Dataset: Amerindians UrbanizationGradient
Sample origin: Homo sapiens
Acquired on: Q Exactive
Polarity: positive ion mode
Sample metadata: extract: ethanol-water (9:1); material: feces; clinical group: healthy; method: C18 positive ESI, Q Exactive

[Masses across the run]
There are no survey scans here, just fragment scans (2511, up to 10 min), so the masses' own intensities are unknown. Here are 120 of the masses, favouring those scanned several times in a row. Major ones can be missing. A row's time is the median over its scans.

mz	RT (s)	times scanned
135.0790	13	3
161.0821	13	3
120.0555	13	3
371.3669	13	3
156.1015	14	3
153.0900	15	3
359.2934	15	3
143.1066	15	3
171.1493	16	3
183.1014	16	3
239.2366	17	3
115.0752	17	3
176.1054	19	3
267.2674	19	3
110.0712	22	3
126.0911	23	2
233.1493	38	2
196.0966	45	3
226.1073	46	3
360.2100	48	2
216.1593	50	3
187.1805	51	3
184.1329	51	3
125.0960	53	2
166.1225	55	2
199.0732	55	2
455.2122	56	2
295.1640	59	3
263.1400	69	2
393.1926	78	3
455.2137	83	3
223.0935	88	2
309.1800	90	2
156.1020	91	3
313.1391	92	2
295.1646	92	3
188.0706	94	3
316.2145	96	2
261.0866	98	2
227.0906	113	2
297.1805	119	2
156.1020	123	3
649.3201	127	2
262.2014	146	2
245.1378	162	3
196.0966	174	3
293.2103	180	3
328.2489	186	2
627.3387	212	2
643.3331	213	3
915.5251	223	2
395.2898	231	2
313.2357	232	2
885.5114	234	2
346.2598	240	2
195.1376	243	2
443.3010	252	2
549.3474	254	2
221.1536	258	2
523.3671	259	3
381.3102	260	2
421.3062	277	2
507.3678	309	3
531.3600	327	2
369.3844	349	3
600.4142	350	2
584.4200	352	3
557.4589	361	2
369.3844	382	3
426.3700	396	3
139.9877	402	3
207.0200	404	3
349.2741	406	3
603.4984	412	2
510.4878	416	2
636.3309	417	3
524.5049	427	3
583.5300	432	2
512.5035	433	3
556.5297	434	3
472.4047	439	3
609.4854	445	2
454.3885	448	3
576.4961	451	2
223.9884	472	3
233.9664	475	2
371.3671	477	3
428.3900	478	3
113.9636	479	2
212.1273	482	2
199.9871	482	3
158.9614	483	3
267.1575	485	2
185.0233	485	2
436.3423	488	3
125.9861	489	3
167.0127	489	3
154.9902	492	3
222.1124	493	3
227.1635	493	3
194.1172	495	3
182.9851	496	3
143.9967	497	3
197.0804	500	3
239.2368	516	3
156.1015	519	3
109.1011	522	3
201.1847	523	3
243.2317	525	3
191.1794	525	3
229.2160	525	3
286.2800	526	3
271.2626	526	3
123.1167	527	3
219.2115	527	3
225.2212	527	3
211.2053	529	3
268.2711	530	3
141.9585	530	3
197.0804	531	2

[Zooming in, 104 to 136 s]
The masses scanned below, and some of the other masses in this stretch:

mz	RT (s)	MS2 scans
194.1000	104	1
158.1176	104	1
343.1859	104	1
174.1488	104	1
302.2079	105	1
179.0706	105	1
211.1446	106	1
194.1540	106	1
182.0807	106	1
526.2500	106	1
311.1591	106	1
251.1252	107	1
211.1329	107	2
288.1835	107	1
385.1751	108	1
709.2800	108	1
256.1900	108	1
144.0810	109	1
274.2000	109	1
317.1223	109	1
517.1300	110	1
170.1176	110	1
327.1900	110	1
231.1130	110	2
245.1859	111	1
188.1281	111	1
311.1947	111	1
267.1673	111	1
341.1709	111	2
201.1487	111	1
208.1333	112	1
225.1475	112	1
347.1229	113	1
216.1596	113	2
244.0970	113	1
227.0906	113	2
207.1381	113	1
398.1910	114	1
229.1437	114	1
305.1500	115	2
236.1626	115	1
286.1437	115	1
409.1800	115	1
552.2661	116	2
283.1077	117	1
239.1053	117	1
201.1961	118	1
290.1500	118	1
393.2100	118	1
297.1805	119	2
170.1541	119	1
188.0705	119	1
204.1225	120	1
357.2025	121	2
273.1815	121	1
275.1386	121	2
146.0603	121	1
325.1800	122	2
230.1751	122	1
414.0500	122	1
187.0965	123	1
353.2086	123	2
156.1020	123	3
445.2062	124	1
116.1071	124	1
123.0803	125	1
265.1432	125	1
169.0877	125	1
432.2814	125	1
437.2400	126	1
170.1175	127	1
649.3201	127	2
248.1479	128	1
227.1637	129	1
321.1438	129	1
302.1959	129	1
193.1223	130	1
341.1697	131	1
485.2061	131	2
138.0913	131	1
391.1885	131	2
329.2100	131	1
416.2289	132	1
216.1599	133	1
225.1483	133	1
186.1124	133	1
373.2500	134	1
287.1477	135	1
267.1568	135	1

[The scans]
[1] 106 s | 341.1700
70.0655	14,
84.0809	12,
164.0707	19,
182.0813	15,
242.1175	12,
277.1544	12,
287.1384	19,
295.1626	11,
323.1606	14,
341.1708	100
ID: Ion formula C16H25N2O6+; adduct and structure open.
Fragment ions: m/z 70.0655 C4H8N+; m/z 84.0809 C5H10N+; m/z 164.0707 C9H10NO2+ loss of C7H15NO4; m/z 182.0813 C9H12NO3+ loss of C7H13NO3; m/z 242.1175 C15H16NO2+; m/z 277.1544 C15H21N2O3+ loss of CH2O2 + H2O; m/z 287.1384 C16H19N2O3+ loss of 3 H2O; m/z 323.1606 C16H23N2O5+ loss of H2O; m/z 341.1708 C16H25N2O6+ (precursor)

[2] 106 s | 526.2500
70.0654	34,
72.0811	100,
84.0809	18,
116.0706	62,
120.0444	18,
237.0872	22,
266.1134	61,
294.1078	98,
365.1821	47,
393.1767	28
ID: Low-mass fragments fit 116.0706 C5H10NO2+, 84.0809 C5H10N+, 72.0811 C4H10N+, 70.0654 C4H8N+. Commonly read as 84.0809 (lysine or pipecolate immonium), 70.0654 (proline immonium), though other structures fit. No formula scored well. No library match.

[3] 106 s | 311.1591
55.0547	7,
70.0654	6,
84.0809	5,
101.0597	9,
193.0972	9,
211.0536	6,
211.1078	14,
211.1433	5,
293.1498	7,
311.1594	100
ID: Tentative composition C15H23N2O5+.
Fragment ions: m/z 55.0547 C4H7+; m/z 70.0654 C4H8N+; m/z 84.0809 C5H10N+; m/z 101.0597 C5H9O2+; m/z 193.0972 C10H13N2O2+ loss of C5H10O3; m/z 211.1078 C10H15N2O3+ loss of C5H8O2; m/z 211.1433 C11H19N2O2+ loss of C4H4O3; m/z 293.1498 C15H21N2O4+ loss of H2O; m/z 311.1594 C15H23N2O5+ (precursor)

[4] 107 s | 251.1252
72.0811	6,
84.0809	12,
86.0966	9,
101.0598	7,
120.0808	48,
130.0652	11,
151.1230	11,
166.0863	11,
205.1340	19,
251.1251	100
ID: Low-mass fragments fit 130.0652 C9H8N+, 120.0808 C8H10N+, 86.0966 C5H12N+, 84.0809 C5H10N+, 72.0811 C4H10N+. Commonly read as 130.0652 (indole methylene), 120.0808 (phenylalanine immonium), 86.0966 (leucine or isoleucine immonium), though other structures fit. No formula scored well. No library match.

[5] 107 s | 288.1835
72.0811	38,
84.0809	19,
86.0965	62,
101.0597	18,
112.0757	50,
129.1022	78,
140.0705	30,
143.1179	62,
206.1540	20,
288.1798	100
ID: Low-mass fragments fit 86.0965 C5H12N+, 84.0809 C5H10N+, 72.0811 C4H10N+. Commonly read as 86.0965 (leucine or isoleucine immonium), 84.0809 (lysine or pipecolate immonium), though other structures fit. No formula scored well. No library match.

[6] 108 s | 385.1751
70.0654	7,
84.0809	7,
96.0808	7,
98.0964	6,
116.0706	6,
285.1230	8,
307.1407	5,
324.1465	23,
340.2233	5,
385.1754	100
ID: Tentative composition C21H25N2O5+. This scan alone may not settle the call.
Fragment ions: m/z 70.0654 C4H8N+; m/z 84.0809 C5H10N+; m/z 96.0808 C6H10N+; m/z 98.0964 C6H12N+; m/z 116.0706 C5H10NO2+; m/z 285.1230 C16H17N2O3+ loss of C5H8O2; m/z 307.1407 C16H21NO5+•; m/z 324.1465 C19H20N2O3+•; m/z 385.1754 C21H25N2O5+ (precursor)

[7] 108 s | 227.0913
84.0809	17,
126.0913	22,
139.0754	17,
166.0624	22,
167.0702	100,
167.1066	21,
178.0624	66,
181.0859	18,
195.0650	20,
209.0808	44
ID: The ion is best explained as C11H15O5+.
Fragment ions: m/z 139.0754 C8H11O2+ loss of C3H4O3; m/z 166.0624 C9H10O3+•; m/z 167.0702 C9H11O3+ loss of C2H4O2; m/z 178.0624 C10H10O3+•; m/z 181.0859 C10H13O3+ loss of CH2O2; m/z 195.0650 C10H11O4+ loss of CH4O; m/z 209.0808 C11H13O4+ loss of H2O

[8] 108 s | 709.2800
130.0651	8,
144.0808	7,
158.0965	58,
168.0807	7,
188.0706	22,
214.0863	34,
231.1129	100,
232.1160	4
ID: Low-mass fragments fit 158.0965 C11H12N+, 144.0808 C10H10N+, 130.0651 C9H8N+. No formula scored well. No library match.

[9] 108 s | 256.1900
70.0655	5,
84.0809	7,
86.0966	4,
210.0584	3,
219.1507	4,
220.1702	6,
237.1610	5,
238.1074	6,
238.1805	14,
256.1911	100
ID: C14H26NO3+; most likely C14H25NO3 as [M+H]+. No structure assigned.
Fragment ions: m/z 70.0655 C4H8N+ loss of C10H18O3; m/z 84.0809 C5H10N+ loss of C9H16O3; m/z 86.0966 C5H12N+ loss of C9H14O3; m/z 220.1702 C14H22NO+ loss of 2 H2O; m/z 238.1805 C14H24NO2+ loss of H2O; m/z 256.1911 C14H26NO3+ (precursor)

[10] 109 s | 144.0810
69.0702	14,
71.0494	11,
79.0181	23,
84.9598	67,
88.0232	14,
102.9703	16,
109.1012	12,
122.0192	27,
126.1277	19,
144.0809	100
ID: Tentative composition C10H10N+. This scan alone may not settle the call. Much of the strong signal is not assigned to this ion.

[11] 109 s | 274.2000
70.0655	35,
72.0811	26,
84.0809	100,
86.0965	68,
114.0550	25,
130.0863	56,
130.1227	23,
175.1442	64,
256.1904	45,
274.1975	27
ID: Tentative composition C14H28NO4+. This scan alone may not settle the call.
Fragment ions: m/z 70.0655 C4H8N+; m/z 72.0811 C4H10N+; m/z 84.0809 C5H10N+ loss of C9H18O4; m/z 86.0965 C5H12N+ loss of C9H16O4; m/z 114.0550 C5H8NO2+ loss of C9H20O2; m/z 130.0863 C6H12NO2+ loss of C8H16O2; m/z 130.1227 C7H16NO+ loss of C7H12O3; m/z 256.1904 C14H26NO3+ loss of H2O

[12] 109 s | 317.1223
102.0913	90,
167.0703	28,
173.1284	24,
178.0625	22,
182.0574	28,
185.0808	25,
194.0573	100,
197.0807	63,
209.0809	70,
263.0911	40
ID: Losses from the precursor: 3 H2O to 263.0911, C5H8O4 to 185.0808. No formula scored well. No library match.

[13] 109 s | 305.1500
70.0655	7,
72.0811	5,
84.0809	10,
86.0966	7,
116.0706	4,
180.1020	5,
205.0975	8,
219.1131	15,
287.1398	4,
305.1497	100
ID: C16H21N2O4+; most likely C16H20N2O4 as [M+H]+. No structure assigned.
Structure candidates for C16H20N2O4 [M+H]+, most likely first: CC(C)C(NC(Cc1c[nH]c2ccccc12)C(=O)O)C(=O)O (8%); 3-hydroxypentanoyl tryptophan, CCC(O)CC(=O)NC(Cc1c[nH]c2ccccc12)C(=O)O (in silico) (3%); none of these (89%)
Fragment ions: m/z 70.0655 C4H8N+; m/z 72.0811 C4H10N+; m/z 84.0809 C5H10N+; m/z 86.0966 C5H12N+; m/z 116.0706 C5H10NO2+ loss of C11H11NO2; m/z 180.1020 C10H14NO2+ loss of C6H7NO2; m/z 205.0975 C11H13N2O2+ loss of C5H8O2; m/z 219.1131 C12H15N2O2+ loss of C4H6O2; m/z 287.1398 C16H19N2O3+ loss of H2O; m/z 305.1497 C16H21N2O4+ (precursor)

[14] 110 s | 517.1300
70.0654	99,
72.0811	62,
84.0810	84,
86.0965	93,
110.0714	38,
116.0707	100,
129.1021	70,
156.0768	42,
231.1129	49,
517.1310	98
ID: Low-mass fragments fit 116.0707 C5H10NO2+, 86.0965 C5H12N+, 84.0810 C5H10N+, 72.0811 C4H10N+, 70.0654 C4H8N+. Commonly read as 86.0965 (leucine or isoleucine immonium), 84.0810 (lysine or pipecolate immonium), 70.0654 (proline immonium), though other structures fit. No formula scored well. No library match.

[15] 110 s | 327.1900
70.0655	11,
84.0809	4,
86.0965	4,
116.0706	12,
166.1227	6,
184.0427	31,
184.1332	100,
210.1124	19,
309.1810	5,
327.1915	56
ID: Tentative composition C16H27N2O5+.
Fragment ions: m/z 70.0655 C4H8N+; m/z 84.0809 C5H10N+; m/z 116.0706 C5H10NO2+; m/z 166.1227 C10H16NO+ loss of C6H11NO4; m/z 184.1332 C10H18NO2+ loss of C6H9NO3; m/z 210.1124 C11H16NO3+ loss of C5H11NO2; m/z 309.1810 C16H25N2O4+ loss of H2O; m/z 327.1915 C16H27N2O5+ (precursor)

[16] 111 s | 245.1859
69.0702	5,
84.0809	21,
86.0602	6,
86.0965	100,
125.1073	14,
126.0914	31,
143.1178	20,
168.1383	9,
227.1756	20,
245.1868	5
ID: C12H25N2O3+; most likely C12H24N2O3 as [M+H]+. No structure assigned.
Structure candidates for C12H24N2O3 [M+H]+, most likely first: Leucylleucine, CC(C)CC(N)C(=O)NC(CC(C)C)C(=O)O (20%); Isoleucylisoleucine, CCC(C)C(N)C(=O)NC(C(=O)O)C(C)CC (6%); H-Ile-Leu-OH, CCC(C)C(N)C(=O)NC(CC(C)C)C(=O)O (5%); H-Leu-Ile-OH, CCC(C)C(NC(=O)C(N)CC(C)C)C(=O)O (5%); none of these (64%)
Fragment ions: m/z 69.0702 C5H9+ loss of C7H16N2O3; m/z 84.0809 C5H10N+ loss of C7H15NO3; m/z 86.0602 C4H8NO+ loss of C8H17NO2; m/z 86.0965 C5H12N+ loss of C7H13NO3; m/z 125.1073 C7H13N2+ loss of C5H12O3; m/z 126.0914 C7H12NO+ loss of C5H13NO2; m/z 143.1178 C7H15N2O+ loss of C5H10O2; m/z 168.1383 C10H18NO+ loss of C2H7NO2; m/z 227.1756 C12H23N2O2+ loss of H2O; m/z 245.1868 C12H25N2O3+ (precursor)

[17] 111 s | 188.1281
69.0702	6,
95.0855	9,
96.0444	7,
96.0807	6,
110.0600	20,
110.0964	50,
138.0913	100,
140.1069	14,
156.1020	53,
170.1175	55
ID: C9H18NO3+; most likely C9H17NO3 as [M+H]+. No structure assigned.
Fragment ions: m/z 69.0702 C5H9+ loss of C4H9NO3; m/z 95.0855 C7H11+ loss of C2H7NO3; m/z 96.0444 C5H6NO+; m/z 96.0807 C6H10N+ loss of C3H8O3; m/z 110.0600 C6H8NO+; m/z 110.0964 C7H12N+ loss of C2H6O3; m/z 138.0913 C8H12NO+; m/z 140.1069 C8H14NO+ loss of CH4O2; m/z 156.1020 C8H14NO2+ loss of CH4O; m/z 170.1175 C9H16NO2+ loss of H2O

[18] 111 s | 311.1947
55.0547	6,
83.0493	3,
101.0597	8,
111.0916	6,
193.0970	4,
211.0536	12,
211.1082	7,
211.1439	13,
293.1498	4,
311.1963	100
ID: Low-mass fragments fit 111.0916 C6H11N2+, 55.0547 C4H7+. No formula scored well. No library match.

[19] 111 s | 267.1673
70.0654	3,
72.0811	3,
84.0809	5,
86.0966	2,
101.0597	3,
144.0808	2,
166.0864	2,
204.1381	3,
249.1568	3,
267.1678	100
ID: Appears at about the same time as scan 16, and the two masses fit one molecule, C12H24N2O3, as [M+H]+ there and [M+Na]+ here. So this ion is probably C12H24N2NaO3+.
Fragment ions: m/z 70.0654 C4H8N+ loss of C8H16NNaO3; m/z 72.0811 C4H10N+ loss of C8H14NNaO3; m/z 84.0809 C5H10N+ loss of C7H14NNaO3; m/z 86.0966 C5H12N+ loss of C7H12NNaO3; m/z 101.0597 C5H9O2+ loss of C7H15N2NaO; m/z 144.0808 C10H10N+; m/z 166.0864 C9H12NO2+; m/z 249.1568 C12H22N2NaO2+ loss of H2O; m/z 267.1678 C12H24N2NaO3+ (precursor)

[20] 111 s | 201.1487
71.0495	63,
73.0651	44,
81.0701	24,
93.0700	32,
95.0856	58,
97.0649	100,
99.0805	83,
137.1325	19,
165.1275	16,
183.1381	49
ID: Losses from the precursor: H2O to 183.1381, 2 H2O to 165.1275, CH2O2 + H2O to 137.1325. Low-mass fragments fit 137.1325 C10H17+, 95.0856 C7H11+, 81.0701 C6H9+. No formula scored well. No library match.

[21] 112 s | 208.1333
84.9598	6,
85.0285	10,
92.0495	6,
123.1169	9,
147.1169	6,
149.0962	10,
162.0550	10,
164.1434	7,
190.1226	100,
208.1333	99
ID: Ion formula C12H18NO2+; adduct and structure open.
Fragment ions: m/z 85.0285 C4H5O2+ loss of C8H13N; m/z 92.0495 C6H6N+ loss of C6H12O2; m/z 123.1169 C9H15+ loss of C3H3NO2; m/z 147.1169 C11H15+ loss of CH3NO2; m/z 149.0962 C10H13O+ loss of C2H5NO; m/z 164.1434 C11H18N+ loss of CO2; m/z 190.1226 C12H16NO+ loss of H2O; m/z 208.1333 C12H18NO2+ (precursor)

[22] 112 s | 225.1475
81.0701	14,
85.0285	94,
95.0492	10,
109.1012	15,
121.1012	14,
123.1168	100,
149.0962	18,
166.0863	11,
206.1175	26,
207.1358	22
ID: C13H21O3+; most likely C13H20O3 as [M+H]+. No structure assigned.
Fragment ions: m/z 81.0701 C6H9+ loss of C7H12O3; m/z 85.0285 C4H5O2+ loss of C9H16O; m/z 95.0492 C6H7O+ loss of C7H14O2; m/z 109.1012 C8H13+ loss of C5H8O3; m/z 123.1168 C9H15+ loss of C4H6O3; m/z 149.0962 C10H13O+ loss of C3H8O2

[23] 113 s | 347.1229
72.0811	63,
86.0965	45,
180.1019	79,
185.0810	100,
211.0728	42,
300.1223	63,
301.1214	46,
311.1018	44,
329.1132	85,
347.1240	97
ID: C17H19N2O6+; most likely C17H18N2O6 as [M+H]+. No structure assigned.
Fragment ions: m/z 72.0811 C4H10N+; m/z 86.0965 C5H12N+; m/z 180.1019 C10H14NO2+ loss of C7H5NO4; m/z 185.0810 C9H13O4+ loss of C8H6N2O2; m/z 211.0728 C9H11N2O4+ loss of C8H8O2; m/z 311.1018 C17H15N2O4+ loss of 2 H2O; m/z 329.1132 C17H17N2O5+ loss of H2O; m/z 347.1240 C17H19N2O6+ (precursor)

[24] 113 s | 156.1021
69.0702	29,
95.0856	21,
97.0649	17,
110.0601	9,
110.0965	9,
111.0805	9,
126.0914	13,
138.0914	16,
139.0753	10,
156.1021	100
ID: Ion formula C8H14NO2+; adduct and structure open.
Fragment ions: m/z 69.0702 C5H9+ loss of C3H5NO2; m/z 95.0856 C7H11+ loss of CH3NO2; m/z 97.0649 C6H9O+ loss of C2H5NO; m/z 110.0601 C6H8NO+ loss of C2H6O; m/z 110.0965 C7H12N+ loss of CH2O2; m/z 111.0805 C7H11O+ loss of CH3NO; m/z 126.0914 C7H12NO+ loss of CH2O; m/z 138.0914 C8H12NO+ loss of H2O; m/z 139.0753 C8H11O2+ loss of NH3; m/z 156.1021 C8H14NO2+ (precursor)

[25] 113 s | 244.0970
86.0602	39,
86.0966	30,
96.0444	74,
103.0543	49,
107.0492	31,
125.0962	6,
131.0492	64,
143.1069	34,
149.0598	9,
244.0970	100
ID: Tentative composition C14H14NO3+.
Fragment ions: m/z 86.0602 C4H8NO+ loss of C10H6O2; m/z 96.0444 C5H6NO+ loss of C9H8O2; m/z 103.0543 C8H7+ loss of C6H7NO3; m/z 107.0492 C7H7O+ loss of C7H7NO2; m/z 131.0492 C9H7O+ loss of C5H7NO2; m/z 149.0598 C9H9O2+ loss of C5H5NO; m/z 244.0970 C14H14NO3+ (precursor)

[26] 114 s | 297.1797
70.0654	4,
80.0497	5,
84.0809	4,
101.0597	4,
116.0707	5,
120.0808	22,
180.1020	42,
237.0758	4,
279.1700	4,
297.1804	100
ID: Tentative composition C15H25N2O4+. Another ion of the same compound would help confirm this.
Fragment ions: m/z 70.0654 C4H8N+; m/z 80.0497 C5H6N+; m/z 84.0809 C5H10N+; m/z 101.0597 C5H9O2+ loss of C10H16N2O2; m/z 116.0707 C5H10NO2+ loss of C10H15NO2; m/z 120.0808 C8H10N+ loss of C7H15NO4; m/z 180.1020 C10H14NO2+ loss of C5H11NO2; m/z 279.1700 C15H23N2O3+ loss of H2O; m/z 297.1804 C15H25N2O4+ (precursor)

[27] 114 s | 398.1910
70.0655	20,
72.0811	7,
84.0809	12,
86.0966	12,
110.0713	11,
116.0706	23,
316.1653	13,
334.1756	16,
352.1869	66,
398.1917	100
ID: Tentative composition C18H28N3O7+.
Fragment ions: m/z 70.0655 C4H8N+; m/z 72.0811 C4H10N+; m/z 84.0809 C5H10N+; m/z 86.0966 C5H12N+; m/z 110.0713 C5H8N3+; m/z 116.0706 C5H10NO2+; m/z 316.1653 C17H22N3O3+; m/z 334.1756 C17H24N3O4+ loss of CH2O2 + H2O; m/z 352.1869 C17H26N3O5+ loss of CH2O2; m/z 398.1917 C18H28N3O7+ (precursor)

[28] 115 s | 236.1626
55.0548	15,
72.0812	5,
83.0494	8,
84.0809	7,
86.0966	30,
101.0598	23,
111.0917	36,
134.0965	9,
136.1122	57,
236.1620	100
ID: Low-mass fragments fit 134.0965 C9H12N+, 86.0966 C5H12N+, 84.0809 C5H10N+, 72.0812 C4H10N+, 55.0548 C4H7+. Commonly read as 86.0966 (leucine or isoleucine immonium), though other structures fit. No formula scored well. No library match.

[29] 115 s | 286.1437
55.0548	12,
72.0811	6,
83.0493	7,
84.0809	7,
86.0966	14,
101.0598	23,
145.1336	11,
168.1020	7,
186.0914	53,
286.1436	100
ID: Ion formula C17H20NO3+; adduct and structure open.
Fragment ions: m/z 55.0548 C4H7+; m/z 72.0811 C4H10N+; m/z 83.0493 C5H7O+; m/z 84.0809 C5H10N+; m/z 86.0966 C5H12N+; m/z 101.0598 C5H9O2+ loss of C12H11NO; m/z 168.1020 C9H14NO2+ loss of C8H6O; m/z 186.0914 C12H12NO+ loss of C5H8O2; m/z 286.1436 C17H20NO3+ (precursor)

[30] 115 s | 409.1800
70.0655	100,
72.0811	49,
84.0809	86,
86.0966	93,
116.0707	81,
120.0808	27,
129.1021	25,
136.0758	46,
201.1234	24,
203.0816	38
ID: Low-mass fragments fit 120.0808 C8H10N+, 116.0707 C5H10NO2+, 86.0966 C5H12N+, 84.0809 C5H10N+, 72.0811 C4H10N+, 70.0655 C4H8N+. Commonly read as 120.0808 (phenylalanine immonium), 86.0966 (leucine or isoleucine immonium), 84.0809 (lysine or pipecolate immonium), though other structures fit. Tentative formulas, best first: C16H29N2O10+, score 0.14. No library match.

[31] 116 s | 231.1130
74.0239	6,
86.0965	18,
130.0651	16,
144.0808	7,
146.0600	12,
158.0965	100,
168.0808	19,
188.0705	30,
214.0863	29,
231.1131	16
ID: [M+H]+ of Tetrahydroharman-3-carboxylic acid (C13H14N2O2); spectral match. CC1NC(C(=O)O)Cc2c1[nH]c1ccccc21.
Fragment ions: m/z 74.0239 C2H4NO2+ loss of C11H11N; m/z 130.0651 C9H8N+ indolylmethyl (quinolinium); m/z 144.0808 C10H10N+ loss of C3H5NO2; m/z 146.0600 C9H8NO+ loss of C4H7NO; m/z 158.0965 C11H12N+ loss of C2H3NO2; m/z 168.0808 C12H10N+ loss of CH5NO2; m/z 188.0705 C11H10NO2+ loss of C2H5N; m/z 214.0863 C13H12NO2+ loss of NH3; m/z 231.1131 C13H15N2O2+ (precursor)

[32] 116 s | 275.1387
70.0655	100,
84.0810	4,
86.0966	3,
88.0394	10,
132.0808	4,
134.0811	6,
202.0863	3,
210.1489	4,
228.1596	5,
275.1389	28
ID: C15H19N2O3+; most likely C15H18N2O3 as [M+H]+. No structure assigned.
Structure candidates for C15H18N2O3 [M+H]+, most likely first: O=C(O)C1Cc2ccccc2CN1C(=O)C1CCCN1 (32%); O=C(NC1(C(=O)O)Cc2ccccc2C1)C1CCCN1 (in silico) (5%); O=C(O)C1c2ccccc2CCN1C(=O)C1CCCN1 (4%); none of these (59%)
Fragment ions: m/z 70.0655 C4H8N+; m/z 84.0810 C5H10N+ loss of C10H9NO3; m/z 88.0394 C3H6NO2+ loss of C12H13NO; m/z 134.0811 C5H12NO3+ loss of C10H7N; m/z 275.1389 C15H19N2O3+ (precursor)

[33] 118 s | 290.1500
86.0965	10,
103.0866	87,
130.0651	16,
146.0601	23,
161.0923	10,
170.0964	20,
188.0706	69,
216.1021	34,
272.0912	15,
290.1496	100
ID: C15H20N3O3+; most likely C15H19N3O3 as [M+H]+. No structure assigned.
Fragment ions: m/z 86.0965 C5H12N+; m/z 103.0866 C4H11N2O+ loss of C11H9NO2; m/z 130.0651 C9H8N+ loss of C6H12N2O3; m/z 146.0601 C9H8NO+ loss of C6H12N2O2; m/z 161.0923 C6H13N2O3+ loss of C9H7N; m/z 170.0964 C12H12N+ loss of C3H8N2O3; m/z 188.0706 C11H10NO2+ loss of C4H10N2O; m/z 216.1021 C13H14NO2+ loss of C2H6N2O; m/z 290.1496 C15H20N3O3+ (precursor)

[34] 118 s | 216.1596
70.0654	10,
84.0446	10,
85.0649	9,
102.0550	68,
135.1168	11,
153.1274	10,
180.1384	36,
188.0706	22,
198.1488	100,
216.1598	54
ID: C11H22NO3+; most likely C11H21NO3 as [M+H]+. No structure assigned.
Fragment ions: m/z 70.0654 C4H8N+ loss of C7H14O3; m/z 84.0446 C4H6NO+ loss of C7H16O2; m/z 85.0649 C5H9O+ loss of C6H13NO2; m/z 102.0550 C4H8NO2+ loss of C7H14O; m/z 153.1274 C10H17O+ loss of CH5NO2; m/z 180.1384 C11H18NO+ loss of 2 H2O; m/z 198.1488 C11H20NO2+ loss of H2O; m/z 216.1598 C11H22NO3+ (precursor)

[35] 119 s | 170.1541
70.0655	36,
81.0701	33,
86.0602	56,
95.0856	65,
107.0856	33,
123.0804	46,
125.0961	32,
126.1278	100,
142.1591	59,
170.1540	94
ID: C10H20NO+; most likely C10H19NO as [M+H]+. No structure assigned.
Fragment ions: m/z 70.0655 C4H8N+ loss of C6H12O; m/z 81.0701 C6H9+ loss of C4H11NO; m/z 86.0602 C4H8NO+ loss of C6H12; m/z 95.0856 C7H11+ loss of C3H9NO; m/z 107.0856 C8H11+; m/z 125.0961 C8H13O+ loss of C2H7N; m/z 126.1278 C8H16N+ loss of C2H4O; m/z 142.1591 C9H20N+ loss of CO; m/z 170.1540 C10H20NO+ (precursor)

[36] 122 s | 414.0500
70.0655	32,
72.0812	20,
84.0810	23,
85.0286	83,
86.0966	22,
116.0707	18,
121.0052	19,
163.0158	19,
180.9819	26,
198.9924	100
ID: Ion formula C12H23Cl3NO8+; adduct and structure open.
Fragment ions: m/z 85.0286 C4H5O2+; m/z 121.0052 C4H6ClO2+; m/z 163.0158 C6H8ClO3+; m/z 180.9819 C6H7Cl2O2+; m/z 198.9924 C6H9Cl2O3+

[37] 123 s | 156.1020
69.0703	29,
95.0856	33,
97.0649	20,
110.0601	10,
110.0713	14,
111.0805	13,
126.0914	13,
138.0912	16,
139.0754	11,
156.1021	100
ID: Ion formula C8H14NO2+; adduct and structure open.
Fragment ions: m/z 69.0703 C5H9+ loss of C3H5NO2; m/z 95.0856 C7H11+ loss of CH3NO2; m/z 97.0649 C6H9O+ loss of C2H5NO; m/z 110.0601 C6H8NO+ loss of C2H6O; m/z 111.0805 C7H11O+ loss of CH3NO; m/z 126.0914 C7H12NO+ loss of CH2O; m/z 138.0912 C8H12NO+ loss of H2O; m/z 139.0754 C8H11O2+ loss of NH3; m/z 156.1021 C8H14NO2+ (precursor)

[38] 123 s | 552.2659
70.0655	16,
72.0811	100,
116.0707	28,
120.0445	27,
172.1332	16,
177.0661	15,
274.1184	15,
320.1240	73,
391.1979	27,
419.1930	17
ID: Low-mass fragments fit 116.0707 C5H10NO2+, 72.0811 C4H10N+, 70.0655 C4H8N+. Commonly read as 70.0655 (proline immonium), though other structures fit. No formula scored well. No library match.

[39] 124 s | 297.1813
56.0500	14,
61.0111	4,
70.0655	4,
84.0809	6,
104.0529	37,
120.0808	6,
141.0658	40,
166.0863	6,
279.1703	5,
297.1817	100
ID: Ion formula C15H25N2O4+; adduct and structure open.
Fragment ions: m/z 56.0500 C3H6N+; m/z 70.0655 C4H8N+; m/z 84.0809 C5H10N+; m/z 120.0808 C8H10N+ loss of C7H15NO4; m/z 141.0658 C6H9N2O2+ loss of C9H16O2; m/z 166.0863 C9H12NO2+ loss of C6H13NO2; m/z 279.1703 C15H23N2O3+ loss of H2O; m/z 297.1817 C15H25N2O4+ (precursor)

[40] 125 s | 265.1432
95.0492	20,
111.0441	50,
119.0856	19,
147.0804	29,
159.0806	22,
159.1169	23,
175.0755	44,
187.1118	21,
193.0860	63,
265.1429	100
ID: Ion formula C15H21O4+; adduct and structure open.
Fragment ions: m/z 95.0492 C6H7O+ loss of C9H14O3; m/z 111.0441 C6H7O2+ loss of C9H14O2; m/z 119.0856 C9H11+ loss of C6H10O4; m/z 147.0804 C10H11O+ loss of C5H10O3; m/z 159.0806 C11H11O+ loss of C4H10O3; m/z 159.1169 C12H15+ loss of C3H6O4; m/z 175.0755 C11H11O2+ loss of C4H10O2; m/z 187.1118 C13H15O+ loss of C2H6O3; m/z 193.0860 C11H13O3+ loss of C4H8O; m/z 265.1429 C15H21O4+ (precursor)

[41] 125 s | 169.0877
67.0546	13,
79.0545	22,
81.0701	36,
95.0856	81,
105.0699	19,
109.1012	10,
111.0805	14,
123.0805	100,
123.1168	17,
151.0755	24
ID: C9H13O3+; most likely C9H12O3 as [M+H]+. No structure assigned.
Fragment ions: m/z 67.0546 C5H7+ loss of C4H6O3; m/z 79.0545 C6H7+ loss of C3H6O3; m/z 81.0701 C6H9+ loss of C3H4O3; m/z 95.0856 C7H11+ loss of C2H2O3; m/z 105.0699 C8H9+ loss of CH2O2 + H2O; m/z 111.0805 C7H11O+ loss of C2H2O2; m/z 123.0805 C8H11O+ loss of CH2O2; m/z 151.0755 C9H11O2+ loss of H2O

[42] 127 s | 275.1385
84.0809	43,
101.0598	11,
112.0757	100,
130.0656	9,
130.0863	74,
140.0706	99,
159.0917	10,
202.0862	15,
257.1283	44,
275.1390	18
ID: C15H19N2O3+; most likely C15H18N2O3 as [M+H]+. No structure assigned.
Structure candidates for C15H18N2O3 [M+H]+, most likely first: O=C(O)CCCCNCC(=O)c1c[nH]c2ccccc12 (in silico) (10%); none of these (90%)
Fragment ions: m/z 84.0809 C5H10N+ loss of C10H9NO3; m/z 101.0598 C5H9O2+ loss of C10H10N2O; m/z 112.0757 C6H10NO+ loss of C9H9NO2; m/z 130.0656 C9H8N+ loss of C6H11NO3; m/z 130.0863 C6H12NO2+ loss of C9H7NO; m/z 140.0706 C7H10NO2+ loss of C8H9NO; m/z 159.0917 C10H11N2+ loss of C5H8O3; m/z 202.0862 C12H12NO2+ loss of C3H7NO; m/z 257.1283 C15H17N2O2+ loss of H2O; m/z 275.1390 C15H19N2O3+ (precursor)

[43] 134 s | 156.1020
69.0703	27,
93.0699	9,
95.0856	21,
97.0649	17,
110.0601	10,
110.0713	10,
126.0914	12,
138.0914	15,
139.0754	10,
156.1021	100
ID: Ion formula C8H14NO2+; adduct and structure open.
Fragment ions: m/z 69.0703 C5H9+ loss of C3H5NO2; m/z 93.0699 C7H9+ loss of CH5NO2; m/z 95.0856 C7H11+ loss of CH3NO2; m/z 97.0649 C6H9O+ loss of C2H5NO; m/z 110.0601 C6H8NO+ loss of C2H6O; m/z 126.0914 C7H12NO+ loss of CH2O; m/z 138.0914 C8H12NO+ loss of H2O; m/z 139.0754 C8H11O2+ loss of NH3; m/z 156.1021 C8H14NO2+ (precursor)

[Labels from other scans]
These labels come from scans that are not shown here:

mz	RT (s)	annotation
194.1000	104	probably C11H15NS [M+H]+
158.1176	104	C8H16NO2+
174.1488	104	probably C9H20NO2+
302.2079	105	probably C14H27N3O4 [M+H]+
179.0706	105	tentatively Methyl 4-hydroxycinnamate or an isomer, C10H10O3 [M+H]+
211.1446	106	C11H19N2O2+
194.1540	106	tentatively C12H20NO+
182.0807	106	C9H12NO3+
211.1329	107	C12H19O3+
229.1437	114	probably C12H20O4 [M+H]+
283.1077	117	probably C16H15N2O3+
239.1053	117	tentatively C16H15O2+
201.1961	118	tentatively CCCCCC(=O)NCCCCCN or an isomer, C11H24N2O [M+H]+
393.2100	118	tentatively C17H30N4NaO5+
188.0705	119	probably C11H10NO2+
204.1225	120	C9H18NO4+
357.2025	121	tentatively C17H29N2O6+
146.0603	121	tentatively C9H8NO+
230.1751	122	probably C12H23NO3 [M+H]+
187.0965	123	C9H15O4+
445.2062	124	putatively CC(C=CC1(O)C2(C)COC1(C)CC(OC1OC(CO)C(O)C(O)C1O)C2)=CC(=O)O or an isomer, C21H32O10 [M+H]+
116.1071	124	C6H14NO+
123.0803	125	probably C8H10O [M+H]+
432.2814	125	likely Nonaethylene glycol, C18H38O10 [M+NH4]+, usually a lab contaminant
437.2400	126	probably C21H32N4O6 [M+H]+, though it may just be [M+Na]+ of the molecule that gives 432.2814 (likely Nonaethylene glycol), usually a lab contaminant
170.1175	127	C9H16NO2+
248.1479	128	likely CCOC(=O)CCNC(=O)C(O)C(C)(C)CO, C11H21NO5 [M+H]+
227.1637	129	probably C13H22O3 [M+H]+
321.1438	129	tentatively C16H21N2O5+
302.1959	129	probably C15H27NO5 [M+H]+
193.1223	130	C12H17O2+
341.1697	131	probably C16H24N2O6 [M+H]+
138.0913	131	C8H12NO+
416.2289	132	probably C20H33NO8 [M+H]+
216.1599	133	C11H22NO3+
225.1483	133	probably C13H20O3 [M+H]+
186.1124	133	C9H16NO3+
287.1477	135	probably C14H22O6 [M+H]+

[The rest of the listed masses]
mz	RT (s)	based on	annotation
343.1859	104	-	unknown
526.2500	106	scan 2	unknown
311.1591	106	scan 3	tentatively C15H23N2O5+
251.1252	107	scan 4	unknown
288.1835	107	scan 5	unknown
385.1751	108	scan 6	tentatively C21H25N2O5+
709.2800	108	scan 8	unknown
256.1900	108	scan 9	probably C14H25NO3 [M+H]+
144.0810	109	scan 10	tentatively C10H10N+ (the spectrum may be mixed)
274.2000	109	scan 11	tentatively C14H28NO4+
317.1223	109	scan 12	unknown
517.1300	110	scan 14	unknown
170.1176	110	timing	probably [M+H-H2O]+ of the molecule that gives 188.1281 (C9H17NO3)
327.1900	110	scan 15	tentatively C16H27N2O5+
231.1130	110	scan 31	putatively Tetrahydroharman-3-carboxylic acid, C13H14N2O2 [M+H]+
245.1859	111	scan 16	probably C12H24N2O3 [M+H]+
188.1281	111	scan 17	probably C9H17NO3 [M+H]+
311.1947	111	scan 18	unknown
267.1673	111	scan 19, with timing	probably [M+Na]+ of the molecule that gives 245.1859 (C12H24N2O3)
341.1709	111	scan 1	C16H25N2O6+
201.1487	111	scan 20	unknown
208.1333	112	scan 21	C12H18NO2+
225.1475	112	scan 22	probably C13H20O3 [M+H]+
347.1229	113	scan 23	probably C17H18N2O6 [M+H]+
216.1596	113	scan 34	probably C11H21NO3 [M+H]+
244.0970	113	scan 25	tentatively C14H14NO3+
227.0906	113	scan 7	C11H15O5+
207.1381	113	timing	probably [M+H-H2O]+ of the molecule that gives 225.1475 (C13H20O3)
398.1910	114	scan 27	tentatively C18H28N3O7+
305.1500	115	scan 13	probably C16H20N2O4 [M+H]+
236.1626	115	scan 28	unknown
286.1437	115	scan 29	C17H20NO3+
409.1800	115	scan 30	unknown
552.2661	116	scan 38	unknown
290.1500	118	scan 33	probably C15H19N3O3 [M+H]+
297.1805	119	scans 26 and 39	tentatively C15H25N2O4+
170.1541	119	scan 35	probably C10H19NO [M+H]+
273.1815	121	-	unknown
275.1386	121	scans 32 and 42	probably C15H18N2O3 [M+H]+
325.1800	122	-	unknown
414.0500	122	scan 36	C12H23Cl3NO8+
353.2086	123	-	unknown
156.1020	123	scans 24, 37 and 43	C8H14NO2+
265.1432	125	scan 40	C15H21O4+
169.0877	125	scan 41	probably C9H12O3 [M+H]+
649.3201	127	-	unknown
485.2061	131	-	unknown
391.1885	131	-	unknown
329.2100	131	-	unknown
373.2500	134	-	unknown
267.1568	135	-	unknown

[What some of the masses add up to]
- At 111 s, 2 masses probably come from one molecule, C12H24N2O3: 245.1859 [M+H]+ and 267.1673 [M+Na]+.
- At 111 s, 2 masses probably come from one molecule, C9H17NO3: 188.1281 [M+H]+ and 170.1176 [M+H-H2O]+.
- At 112 s, 2 masses probably come from one molecule, C13H20O3: 225.1475 [M+H]+ and 207.1381 [M+H-H2O]+.